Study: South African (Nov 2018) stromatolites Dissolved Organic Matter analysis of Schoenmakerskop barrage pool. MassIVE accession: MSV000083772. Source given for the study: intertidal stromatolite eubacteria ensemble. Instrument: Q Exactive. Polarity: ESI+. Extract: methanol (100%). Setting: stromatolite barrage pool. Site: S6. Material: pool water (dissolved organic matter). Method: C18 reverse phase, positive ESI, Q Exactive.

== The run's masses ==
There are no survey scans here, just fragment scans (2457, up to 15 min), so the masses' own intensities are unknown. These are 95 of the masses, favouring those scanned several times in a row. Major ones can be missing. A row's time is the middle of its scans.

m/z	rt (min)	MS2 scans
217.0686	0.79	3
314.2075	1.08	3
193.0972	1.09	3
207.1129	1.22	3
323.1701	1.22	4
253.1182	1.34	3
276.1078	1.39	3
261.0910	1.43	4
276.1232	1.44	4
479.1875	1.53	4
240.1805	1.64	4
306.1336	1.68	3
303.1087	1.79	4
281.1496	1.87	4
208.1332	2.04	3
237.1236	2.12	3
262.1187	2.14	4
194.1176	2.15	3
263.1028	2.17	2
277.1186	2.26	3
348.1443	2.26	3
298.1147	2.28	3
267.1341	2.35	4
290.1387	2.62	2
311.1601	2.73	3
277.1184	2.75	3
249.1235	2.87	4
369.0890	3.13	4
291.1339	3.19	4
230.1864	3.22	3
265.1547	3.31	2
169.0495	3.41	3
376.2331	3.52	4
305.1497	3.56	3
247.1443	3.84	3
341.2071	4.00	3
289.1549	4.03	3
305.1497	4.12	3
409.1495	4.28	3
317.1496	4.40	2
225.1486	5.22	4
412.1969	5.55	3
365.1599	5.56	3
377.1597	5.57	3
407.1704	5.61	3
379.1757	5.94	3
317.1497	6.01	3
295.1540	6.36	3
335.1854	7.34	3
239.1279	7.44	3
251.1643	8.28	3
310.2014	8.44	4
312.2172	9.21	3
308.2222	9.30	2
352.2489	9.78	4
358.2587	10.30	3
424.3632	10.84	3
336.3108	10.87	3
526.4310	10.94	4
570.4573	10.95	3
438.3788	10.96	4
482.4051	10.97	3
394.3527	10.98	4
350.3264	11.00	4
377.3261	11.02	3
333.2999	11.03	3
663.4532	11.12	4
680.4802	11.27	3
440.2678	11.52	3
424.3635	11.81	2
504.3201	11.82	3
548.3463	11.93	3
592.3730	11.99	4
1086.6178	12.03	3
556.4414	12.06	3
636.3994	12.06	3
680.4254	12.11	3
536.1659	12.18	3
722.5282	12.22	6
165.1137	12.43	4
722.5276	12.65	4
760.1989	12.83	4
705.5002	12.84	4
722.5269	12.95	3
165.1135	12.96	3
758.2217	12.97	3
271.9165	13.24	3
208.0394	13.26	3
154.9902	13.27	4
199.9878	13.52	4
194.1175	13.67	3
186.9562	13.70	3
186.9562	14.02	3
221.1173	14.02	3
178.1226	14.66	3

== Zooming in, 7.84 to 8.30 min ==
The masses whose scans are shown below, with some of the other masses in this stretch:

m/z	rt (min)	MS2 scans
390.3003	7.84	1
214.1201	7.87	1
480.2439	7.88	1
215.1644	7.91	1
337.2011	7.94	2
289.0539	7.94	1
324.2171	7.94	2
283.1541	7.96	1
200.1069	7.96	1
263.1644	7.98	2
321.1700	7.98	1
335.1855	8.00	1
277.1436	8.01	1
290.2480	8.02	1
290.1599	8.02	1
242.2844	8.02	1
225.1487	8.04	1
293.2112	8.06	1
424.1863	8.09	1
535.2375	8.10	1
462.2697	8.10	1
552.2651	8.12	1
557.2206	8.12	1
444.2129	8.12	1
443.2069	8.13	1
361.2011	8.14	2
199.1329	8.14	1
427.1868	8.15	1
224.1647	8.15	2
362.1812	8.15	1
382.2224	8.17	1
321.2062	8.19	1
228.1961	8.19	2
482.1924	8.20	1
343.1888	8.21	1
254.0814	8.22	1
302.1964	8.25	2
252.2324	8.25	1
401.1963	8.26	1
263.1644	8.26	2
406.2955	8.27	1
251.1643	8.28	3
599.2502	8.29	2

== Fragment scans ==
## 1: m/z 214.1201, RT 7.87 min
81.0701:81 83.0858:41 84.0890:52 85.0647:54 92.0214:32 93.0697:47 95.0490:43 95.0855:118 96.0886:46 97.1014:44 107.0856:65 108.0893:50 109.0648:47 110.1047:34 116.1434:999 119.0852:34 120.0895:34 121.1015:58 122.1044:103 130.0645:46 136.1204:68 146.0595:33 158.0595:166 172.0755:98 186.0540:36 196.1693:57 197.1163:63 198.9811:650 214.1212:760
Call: Ion formula C12H17NNaO+; adduct and structure open. Another ion of the same compound would help confirm this.

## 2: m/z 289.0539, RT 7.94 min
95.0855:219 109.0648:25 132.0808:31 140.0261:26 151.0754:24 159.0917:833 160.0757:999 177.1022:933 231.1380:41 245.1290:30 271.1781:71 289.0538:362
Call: No formula scored well. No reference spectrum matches.

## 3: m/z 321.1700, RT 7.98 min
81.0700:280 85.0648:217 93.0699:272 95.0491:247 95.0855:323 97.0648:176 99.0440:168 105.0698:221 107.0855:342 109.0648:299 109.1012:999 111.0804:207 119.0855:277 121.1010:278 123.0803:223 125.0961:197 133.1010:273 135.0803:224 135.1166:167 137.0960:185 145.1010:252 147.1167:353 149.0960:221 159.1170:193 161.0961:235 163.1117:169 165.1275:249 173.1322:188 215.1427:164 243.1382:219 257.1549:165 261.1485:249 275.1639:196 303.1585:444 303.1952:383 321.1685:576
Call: Likely formula C18H24O5 ([M+H]+, ion C18H25O5+).
Fragment ions:
- 81.0700: C6H9+
- 85.0648: C5H9O+
- 93.0699: C7H9+
- 95.0491: C6H7O+
- 95.0855: C7H11+
- 97.0648: C6H9O+
- 99.0440: C5H7O2+
- 105.0698: C8H9+
- 107.0855: C8H11+
- 109.0648: C7H9O+
- 109.1012: C8H13+
- 111.0804: C7H11O+
- 119.0855: C9H11+
- 125.0961: C8H13O+ loss of C10H12O4
- 133.1010: C10H13+ loss of C8H12O5
- 135.1166: C10H15+ loss of C8H10O5
- 137.0960: C9H13O+ loss of C9H12O4
- 145.1010: C11H13+ loss of C7H12O5
- 147.1167: C11H15+ loss of C7H10O5
- 149.0960: C10H13O+ loss of C8H12O4
- 159.1170: C12H15+ loss of C6H10O5
- 161.0961: C11H13O+ loss of C7H12O4
- 163.1117: C11H15O+ loss of C7H10O4
- 165.1275: C11H17O+ loss of C7H8O4
- 173.1322: C13H17+ loss of C5H8O5
- 215.1427: C15H19O+ loss of C3H6O4
- 243.1382: C16H19O2+ loss of C2H6O3
- 261.1485: C16H21O3+ loss of C2H4O2
- 275.1639: C17H23O3+ loss of CH2O2
- 303.1585: C18H23O4+ loss of H2O
- 321.1685: C18H25O5+ (precursor)

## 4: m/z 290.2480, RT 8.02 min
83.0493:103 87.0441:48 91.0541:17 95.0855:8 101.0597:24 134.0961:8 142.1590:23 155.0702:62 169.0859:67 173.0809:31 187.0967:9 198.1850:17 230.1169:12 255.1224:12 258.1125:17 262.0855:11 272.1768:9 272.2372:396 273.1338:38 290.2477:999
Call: Tentatively Preubetain B, CCCCCCCC1CC(O)C(Cc2ccccc2)N1C or a related isomer (C19H31NO, [M+H]+).
Possible structures for C19H31NO [M+H]+ (probability):
- 0.37 Preubetain B, CCCCCCCC1CC(O)C(Cc2ccccc2)N1C
- 0.63 something else
Fragment ions:
- 83.0493: C5H7O+
- 91.0541: C7H7+ loss of C12H25NO
- 142.1590: C9H20N+ loss of C10H12O
- 198.1850: C12H24NO+ loss of C7H8
- 272.2372: C19H30N+ loss of H2O
- 290.2477: C19H32NO+ (precursor)

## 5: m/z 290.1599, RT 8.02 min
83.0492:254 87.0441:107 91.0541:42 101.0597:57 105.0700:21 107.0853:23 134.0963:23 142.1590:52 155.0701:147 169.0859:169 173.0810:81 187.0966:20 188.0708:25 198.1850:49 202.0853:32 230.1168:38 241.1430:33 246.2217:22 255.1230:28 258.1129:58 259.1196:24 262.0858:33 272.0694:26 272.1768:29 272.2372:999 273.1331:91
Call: Likely formula C13H20O6 ([M+NH4]+, ion C13H24NO6+).

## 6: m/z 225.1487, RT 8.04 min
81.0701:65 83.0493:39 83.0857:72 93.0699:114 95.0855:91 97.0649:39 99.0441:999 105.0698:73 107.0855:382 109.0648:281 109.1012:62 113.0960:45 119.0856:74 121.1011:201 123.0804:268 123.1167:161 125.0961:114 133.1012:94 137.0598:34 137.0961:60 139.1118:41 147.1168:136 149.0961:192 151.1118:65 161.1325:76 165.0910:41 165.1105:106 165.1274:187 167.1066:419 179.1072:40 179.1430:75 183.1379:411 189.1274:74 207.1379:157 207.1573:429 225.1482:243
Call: Likely formula C13H20O3 ([M+H]+, ion C13H21O3+).
Fragment ions:
- 81.0701: C6H9+ loss of C7H12O3
- 83.0857: C6H11+ loss of C7H10O3
- 93.0699: C7H9+ loss of C6H12O3
- 95.0855: C7H11+ loss of C6H10O3
- 99.0441: C5H7O2+ loss of C8H14O
- 105.0698: C8H9+ loss of C5H12O3
- 107.0855: C8H11+ loss of C5H10O3
- 109.0648: C7H9O+ loss of C6H12O2
- 109.1012: C8H13+ loss of C5H8O3
- 113.0960: C7H13O+ loss of C6H8O2
- 119.0856: C9H11+ loss of C4H10O3
- 123.1167: C9H15+ loss of C4H6O3
- 125.0961: C8H13O+ loss of C5H8O2
- 133.1012: C10H13+ loss of C3H8O3
- 137.0961: C9H13O+ loss of C4H8O2
- 139.1118: C9H15O+ loss of C4H6O2
- 147.1168: C11H15+ loss of C2H6O3
- 149.0961: C10H13O+ loss of C3H8O2
- 151.1118: C10H15O+ loss of C3H6O2
- 161.1325: C12H17+ loss of CH2O2 + H2O
- 165.0910: C10H13O2+ loss of C3H8O
- 165.1274: C11H17O+ loss of C2H4O2
- 167.1066: C10H15O2+ loss of C3H6O
- 179.1072: C11H15O2+ loss of C2H6O
- 179.1430: C12H19O+ loss of CH2O2
- 183.1379: C11H19O2+ loss of C2H2O
- 189.1274: C13H17O+ loss of 2 H2O
- 207.1379: C13H19O2+ loss of H2O
- 225.1482: C13H21O3+ (precursor)

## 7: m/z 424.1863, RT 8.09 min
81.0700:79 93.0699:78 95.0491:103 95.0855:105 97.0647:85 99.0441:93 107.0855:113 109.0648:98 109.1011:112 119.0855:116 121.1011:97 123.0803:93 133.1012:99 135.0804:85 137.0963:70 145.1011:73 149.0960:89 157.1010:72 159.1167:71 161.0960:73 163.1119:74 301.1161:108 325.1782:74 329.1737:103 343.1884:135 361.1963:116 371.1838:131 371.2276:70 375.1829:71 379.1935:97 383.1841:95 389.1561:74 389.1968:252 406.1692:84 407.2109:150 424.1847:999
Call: Small ions: 163.1119 C11H15O+, 159.1167 C12H15+, 157.1010 C12H13+, 149.0960 C10H13O+, 145.1011 C11H13+, 137.0963 C9H13O+, 133.1012 C10H13+, 119.0855 C9H11+, 109.1011 C8H13+, 109.0648 C7H9O+, 107.0855 C8H11+, 99.0441 C5H7O2+, 97.0647 C6H9O+, 95.0855 C7H11+, 95.0491 C6H7O+, 93.0699 C7H9+, 81.0700 C6H9+. No formula scored well. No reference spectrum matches.

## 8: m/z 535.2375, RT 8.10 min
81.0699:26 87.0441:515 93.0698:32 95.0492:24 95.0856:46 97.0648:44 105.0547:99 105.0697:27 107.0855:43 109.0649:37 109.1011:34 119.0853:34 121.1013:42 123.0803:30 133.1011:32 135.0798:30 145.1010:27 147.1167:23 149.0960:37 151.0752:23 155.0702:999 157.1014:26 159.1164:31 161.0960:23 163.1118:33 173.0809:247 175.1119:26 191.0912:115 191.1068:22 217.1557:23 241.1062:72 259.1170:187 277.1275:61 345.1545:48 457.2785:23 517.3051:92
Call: [M+H]+ of C24H38O13, probably CC(O)CC(=O)OC(C)CC(=O)OC(C)CC(=O)OC(C)CC(=O)OC(C)CC(=O)OC(C)CC(=O)O.
Possible structures for C24H38O13 [M+H]+ (probability):
- 0.72 CC(O)CC(=O)OC(C)CC(=O)OC(C)CC(=O)OC(C)CC(=O)OC(C)CC(=O)OC(C)CC(=O)O
- 0.28 something else
Fragment ions:
- 87.0441: C4H7O2+
- 95.0856: C7H11+
- 97.0648: C6H9O+
- 105.0547: C4H9O3+
- 107.0855: C8H11+
- 155.0702: C8H11O3+
- 173.0809: C8H13O4+
- 191.0912: C8H15O5+
- 241.1062: C12H17O5+
- 259.1170: C12H19O6+
- 277.1275: C12H21O7+
- 345.1545: C16H25O8+ loss of C8H14O5

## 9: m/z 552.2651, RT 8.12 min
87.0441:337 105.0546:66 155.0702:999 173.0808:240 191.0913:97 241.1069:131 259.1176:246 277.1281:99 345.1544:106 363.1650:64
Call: Appears at about the same time as scan 8, and together they fit one molecule, C24H38O13, as [M+H]+ there and [M+NH4]+ here. [M+NH4]+ of C24H38O13, probably CC(O)CC(=O)OC(C)CC(=O)OC(C)CC(=O)OC(C)CC(=O)OC(C)CC(=O)OC(C)CC(=O)O. Likely class: Carboxylic acids and derivatives.
Possible structures for C24H38O13 [M+NH4]+ (probability):
- 0.76 CC(O)CC(=O)OC(C)CC(=O)OC(C)CC(=O)OC(C)CC(=O)OC(C)CC(=O)OC(C)CC(=O)O
- 0.24 something else
Fragment ions:
- 87.0441: C4H7O2+
- 105.0546: C4H9O3+
- 155.0702: C8H11O3+
- 173.0808: C8H13O4+
- 191.0913: C8H15O5+
- 241.1069: C12H17O5+
- 259.1176: C12H19O6+
- 277.1281: C12H21O7+
- 345.1544: C16H25O8+
- 363.1650: C16H27O9+ loss of C8H15NO4

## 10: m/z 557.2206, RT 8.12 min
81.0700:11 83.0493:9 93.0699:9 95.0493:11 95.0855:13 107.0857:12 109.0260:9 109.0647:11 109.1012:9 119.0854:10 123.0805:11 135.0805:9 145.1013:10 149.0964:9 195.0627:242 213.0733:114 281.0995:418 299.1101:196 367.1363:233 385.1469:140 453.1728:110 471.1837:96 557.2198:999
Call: Appears at about the same time as scan 8, and together they fit one molecule, C24H38O13, as [M+H]+ there and [M+Na]+ here. [M+Na]+ of C24H38O13, probably CC(O)CC(=O)OC(C)CC(=O)OC(C)CC(=O)OC(C)CC(=O)OC(C)CC(=O)OC(C)CC(=O)O. Likely class: Carboxylic acids and derivatives.
Possible structures for C24H38O13 [M+Na]+ (probability):
- 0.79 CC(O)CC(=O)OC(C)CC(=O)OC(C)CC(=O)OC(C)CC(=O)OC(C)CC(=O)OC(C)CC(=O)O
- 0.21 something else
Fragment ions:
- 195.0627: C8H12NaO4+
- 213.0733: C8H14NaO5+
- 281.0995: C12H18NaO6+
- 299.1101: C12H20NaO7+
- 367.1363: C16H24NaO8+ loss of C8H14O5
- 385.1469: C16H26NaO9+ loss of C8H12O4
- 453.1728: C20H30NaO10+ loss of C4H8O3
- 471.1837: C20H32NaO11+ loss of C4H6O2
- 557.2198: C24H38NaO13+ (precursor)

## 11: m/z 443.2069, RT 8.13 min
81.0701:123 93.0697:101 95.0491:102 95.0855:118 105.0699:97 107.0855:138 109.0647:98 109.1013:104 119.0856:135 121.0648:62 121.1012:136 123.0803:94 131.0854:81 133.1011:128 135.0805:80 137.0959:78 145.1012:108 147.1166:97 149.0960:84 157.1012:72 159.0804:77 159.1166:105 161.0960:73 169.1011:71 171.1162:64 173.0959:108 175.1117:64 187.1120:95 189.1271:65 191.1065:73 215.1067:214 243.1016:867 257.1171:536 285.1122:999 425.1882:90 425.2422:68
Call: Tentative composition C25H31O7+. Possibly formed in the source.
Fragment ions:
- 81.0701: C6H9+
- 93.0697: C7H9+
- 95.0491: C6H7O+
- 95.0855: C7H11+
- 105.0699: C8H9+
- 107.0855: C8H11+
- 109.0647: C7H9O+
- 109.1013: C8H13+
- 119.0856: C9H11+
- 121.0648: C8H9O+
- 131.0854: C10H11+
- 133.1011: C10H13+
- 137.0959: C9H13O+
- 145.1012: C11H13+
- 147.1166: C11H15+
- 149.0960: C10H13O+
- 157.1012: C12H13+
- 159.0804: C11H11O+
- 159.1166: C12H15+
- 161.0960: C11H13O+
- 169.1011: C13H13+
- 171.1162: C13H15+
- 173.0959: C12H13O+
- 175.1117: C12H15O+
- 187.1120: C13H15O+
- 189.1271: C13H17O+
- 191.1065: C12H15O2+
- 215.1067: C14H15O2+
- 243.1016: C15H15O3+
- 257.1171: C16H17O3+ loss of C9H14O4
- 285.1122: C17H17O4+ loss of C8H14O3

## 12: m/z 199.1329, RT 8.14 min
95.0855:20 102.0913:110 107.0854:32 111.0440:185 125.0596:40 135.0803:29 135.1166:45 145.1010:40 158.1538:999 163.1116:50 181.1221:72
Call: Likely formula C11H18O3 ([M+H]+, ion C11H19O3+). Some main peaks are unassigned, so the spectrum may be mixed.

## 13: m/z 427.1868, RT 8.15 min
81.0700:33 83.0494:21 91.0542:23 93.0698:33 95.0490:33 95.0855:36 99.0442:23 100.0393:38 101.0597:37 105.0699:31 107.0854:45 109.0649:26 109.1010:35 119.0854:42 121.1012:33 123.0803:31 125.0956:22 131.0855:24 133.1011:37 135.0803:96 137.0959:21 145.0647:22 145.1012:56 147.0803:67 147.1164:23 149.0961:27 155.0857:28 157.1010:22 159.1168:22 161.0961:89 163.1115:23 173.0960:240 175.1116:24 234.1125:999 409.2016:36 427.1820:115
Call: Tentatively CC(C)(c1ccc(OCC2CNC(=O)O2)cc1)c1ccc(OCC2CNC(=O)O2)cc1 (C23H26N2O6, [M+H]+).
Possible structures for C23H26N2O6 [M+H]+ (probability):
- 0.52 CC(C)(c1ccc(OCC2CNC(=O)O2)cc1)c1ccc(OCC2CNC(=O)O2)cc1
- 0.48 something else
Fragment ions:
- 107.0854: C8H11+
- 119.0854: C9H11+
- 145.1012: C11H13+
- 147.0803: C10H11O+
- 161.0961: C11H13O+
- 173.0960: C12H13O+
- 234.1125: C13H16NO3+ loss of C10H11NO3
- 427.1820: C23H27N2O6+ (precursor)

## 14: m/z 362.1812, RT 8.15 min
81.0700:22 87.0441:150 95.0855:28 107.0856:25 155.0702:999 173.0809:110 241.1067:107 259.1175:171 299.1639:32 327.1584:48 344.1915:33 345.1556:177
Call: Tentatively CC1CC(=O)OC(C)CC(=O)OC(C)CC(=O)OC(C)CC(=O)O1 (C16H24O8, [M+NH4]+).
Possible structures for C16H24O8 [M+NH4]+ (probability):
- 0.53 CC1CC(=O)OC(C)CC(=O)OC(C)CC(=O)OC(C)CC(=O)O1
- 0.47 something else
Fragment ions:
- 87.0441: C4H7O2+
- 155.0702: C8H11O3+
- 173.0809: C8H13O4+ loss of C8H15NO4
- 241.1067: C12H17O5+ loss of C4H11NO3
- 259.1175: C12H19O6+ loss of C4H9NO2

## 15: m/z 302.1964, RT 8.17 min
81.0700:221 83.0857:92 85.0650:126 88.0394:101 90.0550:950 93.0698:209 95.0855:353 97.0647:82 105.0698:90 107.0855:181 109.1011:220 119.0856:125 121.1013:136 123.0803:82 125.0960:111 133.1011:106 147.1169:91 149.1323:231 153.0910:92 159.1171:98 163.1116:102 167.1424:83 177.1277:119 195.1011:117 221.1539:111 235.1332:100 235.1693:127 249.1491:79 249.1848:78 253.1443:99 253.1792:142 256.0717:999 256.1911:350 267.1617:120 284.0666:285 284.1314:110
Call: Likely formula C15H27NO5 ([M+H]+, ion C15H28NO5+).
Fragment ions:
- 81.0700: C6H9+
- 83.0857: C6H11+
- 85.0650: C5H9O+
- 88.0394: C3H6NO2+
- 90.0550: C3H8NO2+
- 93.0698: C7H9+
- 95.0855: C7H11+
- 97.0647: C6H9O+
- 105.0698: C8H9+
- 107.0855: C8H11+ loss of C7H17NO5
- 109.1011: C8H13+ loss of C7H15NO5
- 119.0856: C9H11+
- 125.0960: C8H13O+ loss of C7H15NO4
- 133.1011: C10H13+
- 147.1169: C11H15+
- 149.1323: C11H17+ loss of C4H11NO5
- 153.0910: C9H13O2+ loss of C6H15NO3
- 159.1171: C12H15+
- 163.1116: C11H15O+
- 167.1424: C11H19O+ loss of C4H9NO4
- 177.1277: C12H17O+
- 221.1539: C14H21O2+
- 235.1332: C14H19O3+
- 249.1491: C15H21O3+ loss of 2 H2O + NH3
- 256.1911: C14H26NO3+ loss of CH2O2

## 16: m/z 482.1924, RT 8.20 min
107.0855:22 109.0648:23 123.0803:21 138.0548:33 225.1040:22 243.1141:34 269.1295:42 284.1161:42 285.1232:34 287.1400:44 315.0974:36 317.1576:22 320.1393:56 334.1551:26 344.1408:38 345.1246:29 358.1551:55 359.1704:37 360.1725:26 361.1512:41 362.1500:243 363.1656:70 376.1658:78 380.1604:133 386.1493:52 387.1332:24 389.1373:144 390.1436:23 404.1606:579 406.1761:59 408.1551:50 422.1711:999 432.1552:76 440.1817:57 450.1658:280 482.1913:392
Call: Likely formula C25H27N3O7 ([M+H]+, ion C25H28N3O7+).
Fragment ions:
- 320.1393: C19H18N3O2+ loss of C6H10O5
- 358.1551: C22H20N3O2+ loss of C3H8O5
- 362.1500: C21H20N3O3+ loss of C4H8O4
- 376.1658: C22H22N3O3+ loss of C3H6O4
- 380.1604: C21H22N3O4+ loss of C4H6O3
- 386.1493: C23H20N3O3+
- 389.1373: C24H21O5+ loss of CH7N3O2
- 404.1606: C23H22N3O4+ loss of C2H6O3
- 406.1761: C23H24N3O4+ loss of C2H4O3
- 408.1551: C22H22N3O5+ loss of C3H6O2
- 422.1711: C23H24N3O5+ loss of C2H4O2
- 432.1552: C24H22N3O5+
- 440.1817: C23H26N3O6+ loss of C2H2O
- 450.1658: C24H24N3O6+ loss of CH4O
- 482.1913: C25H28N3O7+ (precursor)

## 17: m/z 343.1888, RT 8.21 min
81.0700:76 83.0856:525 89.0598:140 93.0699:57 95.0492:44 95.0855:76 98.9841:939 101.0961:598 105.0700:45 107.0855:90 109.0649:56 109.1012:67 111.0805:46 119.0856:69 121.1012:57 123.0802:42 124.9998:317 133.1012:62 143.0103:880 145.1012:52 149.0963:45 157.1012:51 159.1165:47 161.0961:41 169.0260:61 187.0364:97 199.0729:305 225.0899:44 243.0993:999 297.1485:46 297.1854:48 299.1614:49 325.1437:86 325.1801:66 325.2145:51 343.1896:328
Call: Tentatively bis(2-butoxyethyl) 2-hydroxyethyl phosphate, CCCCOCCOP(=O)(OCCO)OCCOCCCC (C14H31O7P, [M+H]+). Likely class: Organic phosphoric acids and derivatives.
Possible structures for C14H31O7P [M+H]+ (probability):
- 0.61 bis(2-butoxyethyl) 2-hydroxyethyl phosphate, CCCCOCCOP(=O)(OCCO)OCCOCCCC
- 0.05 CCCCOCCOCCOP(=O)(O)OCCOCCCC (in silico)
- 0.34 something else
Fragment ions:
- 81.0700: C6H9+
- 83.0856: C6H11+
- 89.0598: C4H9O2+
- 93.0699: C7H9+
- 95.0492: C6H7O+
- 95.0855: C7H11+
- 98.9841: H4O4P+
- 101.0961: C6H13O+
- 105.0700: C8H9+
- 107.0855: C8H11+
- 109.0649: C7H9O+
- 109.1012: C8H13+
- 111.0805: C7H11O+
- 119.0856: C9H11+
- 124.9998: C2H6O4P+
- 133.1012: C10H13+
- 143.0103: C2H8O5P+
- 145.1012: C11H13+
- 149.0963: C10H13O+
- 157.1012: C12H13+
- 159.1165: C12H15+
- 161.0961: C11H13O+
- 169.0260: C4H10O5P+ loss of C10H22O2
- 187.0364: C4H12O6P+ loss of C10H20O
- 199.0729: C6H16O5P+ loss of C8H16O2
- 243.0993: C8H20O6P+ loss of C6H12O
- 299.1614: C12H28O6P+ loss of C2H4O
- 343.1896: C14H32O7P+ (precursor)

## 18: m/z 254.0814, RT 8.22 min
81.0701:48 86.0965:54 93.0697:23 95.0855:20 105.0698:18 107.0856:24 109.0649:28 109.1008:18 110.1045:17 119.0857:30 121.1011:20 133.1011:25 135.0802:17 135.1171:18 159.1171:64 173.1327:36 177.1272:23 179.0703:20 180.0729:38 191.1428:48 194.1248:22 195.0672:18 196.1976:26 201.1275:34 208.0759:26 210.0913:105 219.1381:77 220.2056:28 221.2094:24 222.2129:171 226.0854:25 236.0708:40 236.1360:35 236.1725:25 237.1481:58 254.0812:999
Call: Tentative composition C15H12NO3+. This scan alone may not settle the call.

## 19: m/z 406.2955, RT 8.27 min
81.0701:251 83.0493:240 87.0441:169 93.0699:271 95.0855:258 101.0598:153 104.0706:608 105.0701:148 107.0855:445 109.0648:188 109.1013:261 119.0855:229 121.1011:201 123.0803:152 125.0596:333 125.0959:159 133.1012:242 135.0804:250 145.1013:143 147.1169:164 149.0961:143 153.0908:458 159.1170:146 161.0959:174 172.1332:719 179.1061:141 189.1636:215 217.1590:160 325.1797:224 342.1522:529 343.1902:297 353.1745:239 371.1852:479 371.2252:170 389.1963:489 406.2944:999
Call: Likely formula C24H39NO4 ([M+H]+, ion C24H40NO4+). Likely class: Prenol lipids.
Fragment ions:
- 81.0701: C6H9+
- 83.0493: C5H7O+
- 87.0441: C4H7O2+
- 93.0699: C7H9+
- 95.0855: C7H11+
- 101.0598: C5H9O2+
- 104.0706: C4H10NO2+
- 105.0701: C8H9+
- 107.0855: C8H11+
- 109.0648: C7H9O+
- 109.1013: C8H13+
- 119.0855: C9H11+
- 125.0596: C7H9O2+
- 125.0959: C8H13O+
- 133.1012: C10H13+
- 145.1013: C11H13+
- 147.1169: C11H15+
- 149.0961: C10H13O+
- 153.0908: C9H13O2+
- 159.1170: C12H15+
- 161.0959: C11H13O+
- 172.1332: C9H18NO2+
- 179.1061: C11H15O2+
- 189.1636: C14H21+
- 217.1590: C15H21O+ loss of C9H19NO3
- 406.2944: C24H40NO4+ (precursor)

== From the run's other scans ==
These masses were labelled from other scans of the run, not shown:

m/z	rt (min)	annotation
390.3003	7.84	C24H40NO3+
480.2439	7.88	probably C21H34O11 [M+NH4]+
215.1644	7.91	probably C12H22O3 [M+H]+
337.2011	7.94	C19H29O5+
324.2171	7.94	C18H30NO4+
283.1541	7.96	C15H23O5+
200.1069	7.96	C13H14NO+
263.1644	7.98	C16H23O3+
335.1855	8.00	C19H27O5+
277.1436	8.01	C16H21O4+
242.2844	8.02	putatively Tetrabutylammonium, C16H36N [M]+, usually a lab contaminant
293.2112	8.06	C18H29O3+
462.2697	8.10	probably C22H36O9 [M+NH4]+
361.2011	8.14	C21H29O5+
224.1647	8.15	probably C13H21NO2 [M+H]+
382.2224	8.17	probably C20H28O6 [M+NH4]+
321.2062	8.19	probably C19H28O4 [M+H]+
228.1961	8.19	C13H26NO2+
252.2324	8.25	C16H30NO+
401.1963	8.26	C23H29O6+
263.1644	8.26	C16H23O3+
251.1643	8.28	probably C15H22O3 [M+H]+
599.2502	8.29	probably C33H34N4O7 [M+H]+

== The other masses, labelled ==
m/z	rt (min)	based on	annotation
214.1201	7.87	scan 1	probably C12H17NNaO+
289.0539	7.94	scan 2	unlabelled
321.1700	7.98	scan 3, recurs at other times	probably C18H24O5 [M+H]+ (perhaps background, or a peak's tail)
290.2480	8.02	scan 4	tentatively Preubetain B or an isomer, C19H31NO [M+H]+
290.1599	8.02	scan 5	probably C13H20O6 [M+NH4]+
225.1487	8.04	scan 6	probably C13H20O3 [M+H]+
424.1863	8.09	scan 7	unlabelled
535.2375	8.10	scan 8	likely CC(O)CC(=O)OC(C)CC(=O)OC(C)CC(=O)OC(C)CC(=O)OC(C)CC(=O)OC(C)CC(=O)O, C24H38O13 [M+H]+, usually a lab contaminant
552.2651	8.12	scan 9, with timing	probably [M+NH4]+ of the molecule that gives 535.2375 (C24H38O13), usually a lab contaminant
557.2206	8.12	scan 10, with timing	probably [M+Na]+ of the molecule that gives 535.2375 (C24H38O13), usually a lab contaminant
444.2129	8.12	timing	probably [M+NH4]+ of the molecule that gives 427.1868 (C23H26N2O6), usually a lab contaminant
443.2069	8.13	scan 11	tentatively C25H31O7+
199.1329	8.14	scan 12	probably C11H18O3 [M+H]+ (the spectrum may be mixed)
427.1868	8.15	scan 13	tentatively CC(C)(c1ccc(OCC2CNC(=O)O2)cc1)c1ccc(OCC2CNC(=O)O2)cc1, C23H26N2O6 [M+H]+, usually a lab contaminant
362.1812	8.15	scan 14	tentatively CC1CC(=O)OC(C)CC(=O)OC(C)CC(=O)OC(C)CC(=O)O1, C16H24O8 [M+NH4]+
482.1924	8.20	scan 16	probably C25H27N3O7 [M+H]+
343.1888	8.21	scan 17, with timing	tentatively bis(2-butoxyethyl) 2-hydroxyethyl phosphate, C14H31O7P [M+H]+, usually a lab contaminant, though it may just be [M+Na]+ of the molecule that gives 321.2062 (C19H28O4)
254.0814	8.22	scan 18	tentatively C15H12NO3+
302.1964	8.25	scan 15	probably C15H27NO5 [M+H]+
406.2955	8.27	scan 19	probably C24H39NO4 [M+H]+

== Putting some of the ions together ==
- At 8.10 min, 3 masses probably come from one molecule, likely CC(O)CC(=O)OC(C)CC(=O)OC(C)CC(=O)OC(C)CC(=O)OC(C)CC(=O)OC(C)CC(=O)O (C24H38O13), usually a lab contaminant: 535.2375 [M+H]+, 557.2206 [M+Na]+ and 552.2651 [M+NH4]+.
- At 8.15 min, 2 masses probably come from one molecule, tentatively CC(C)(c1ccc(OCC2CNC(=O)O2)cc1)c1ccc(OCC2CNC(=O)O2)cc1 (C23H26N2O6), usually a lab contaminant: 427.1868 [M+H]+ and 444.2129 [M+NH4]+.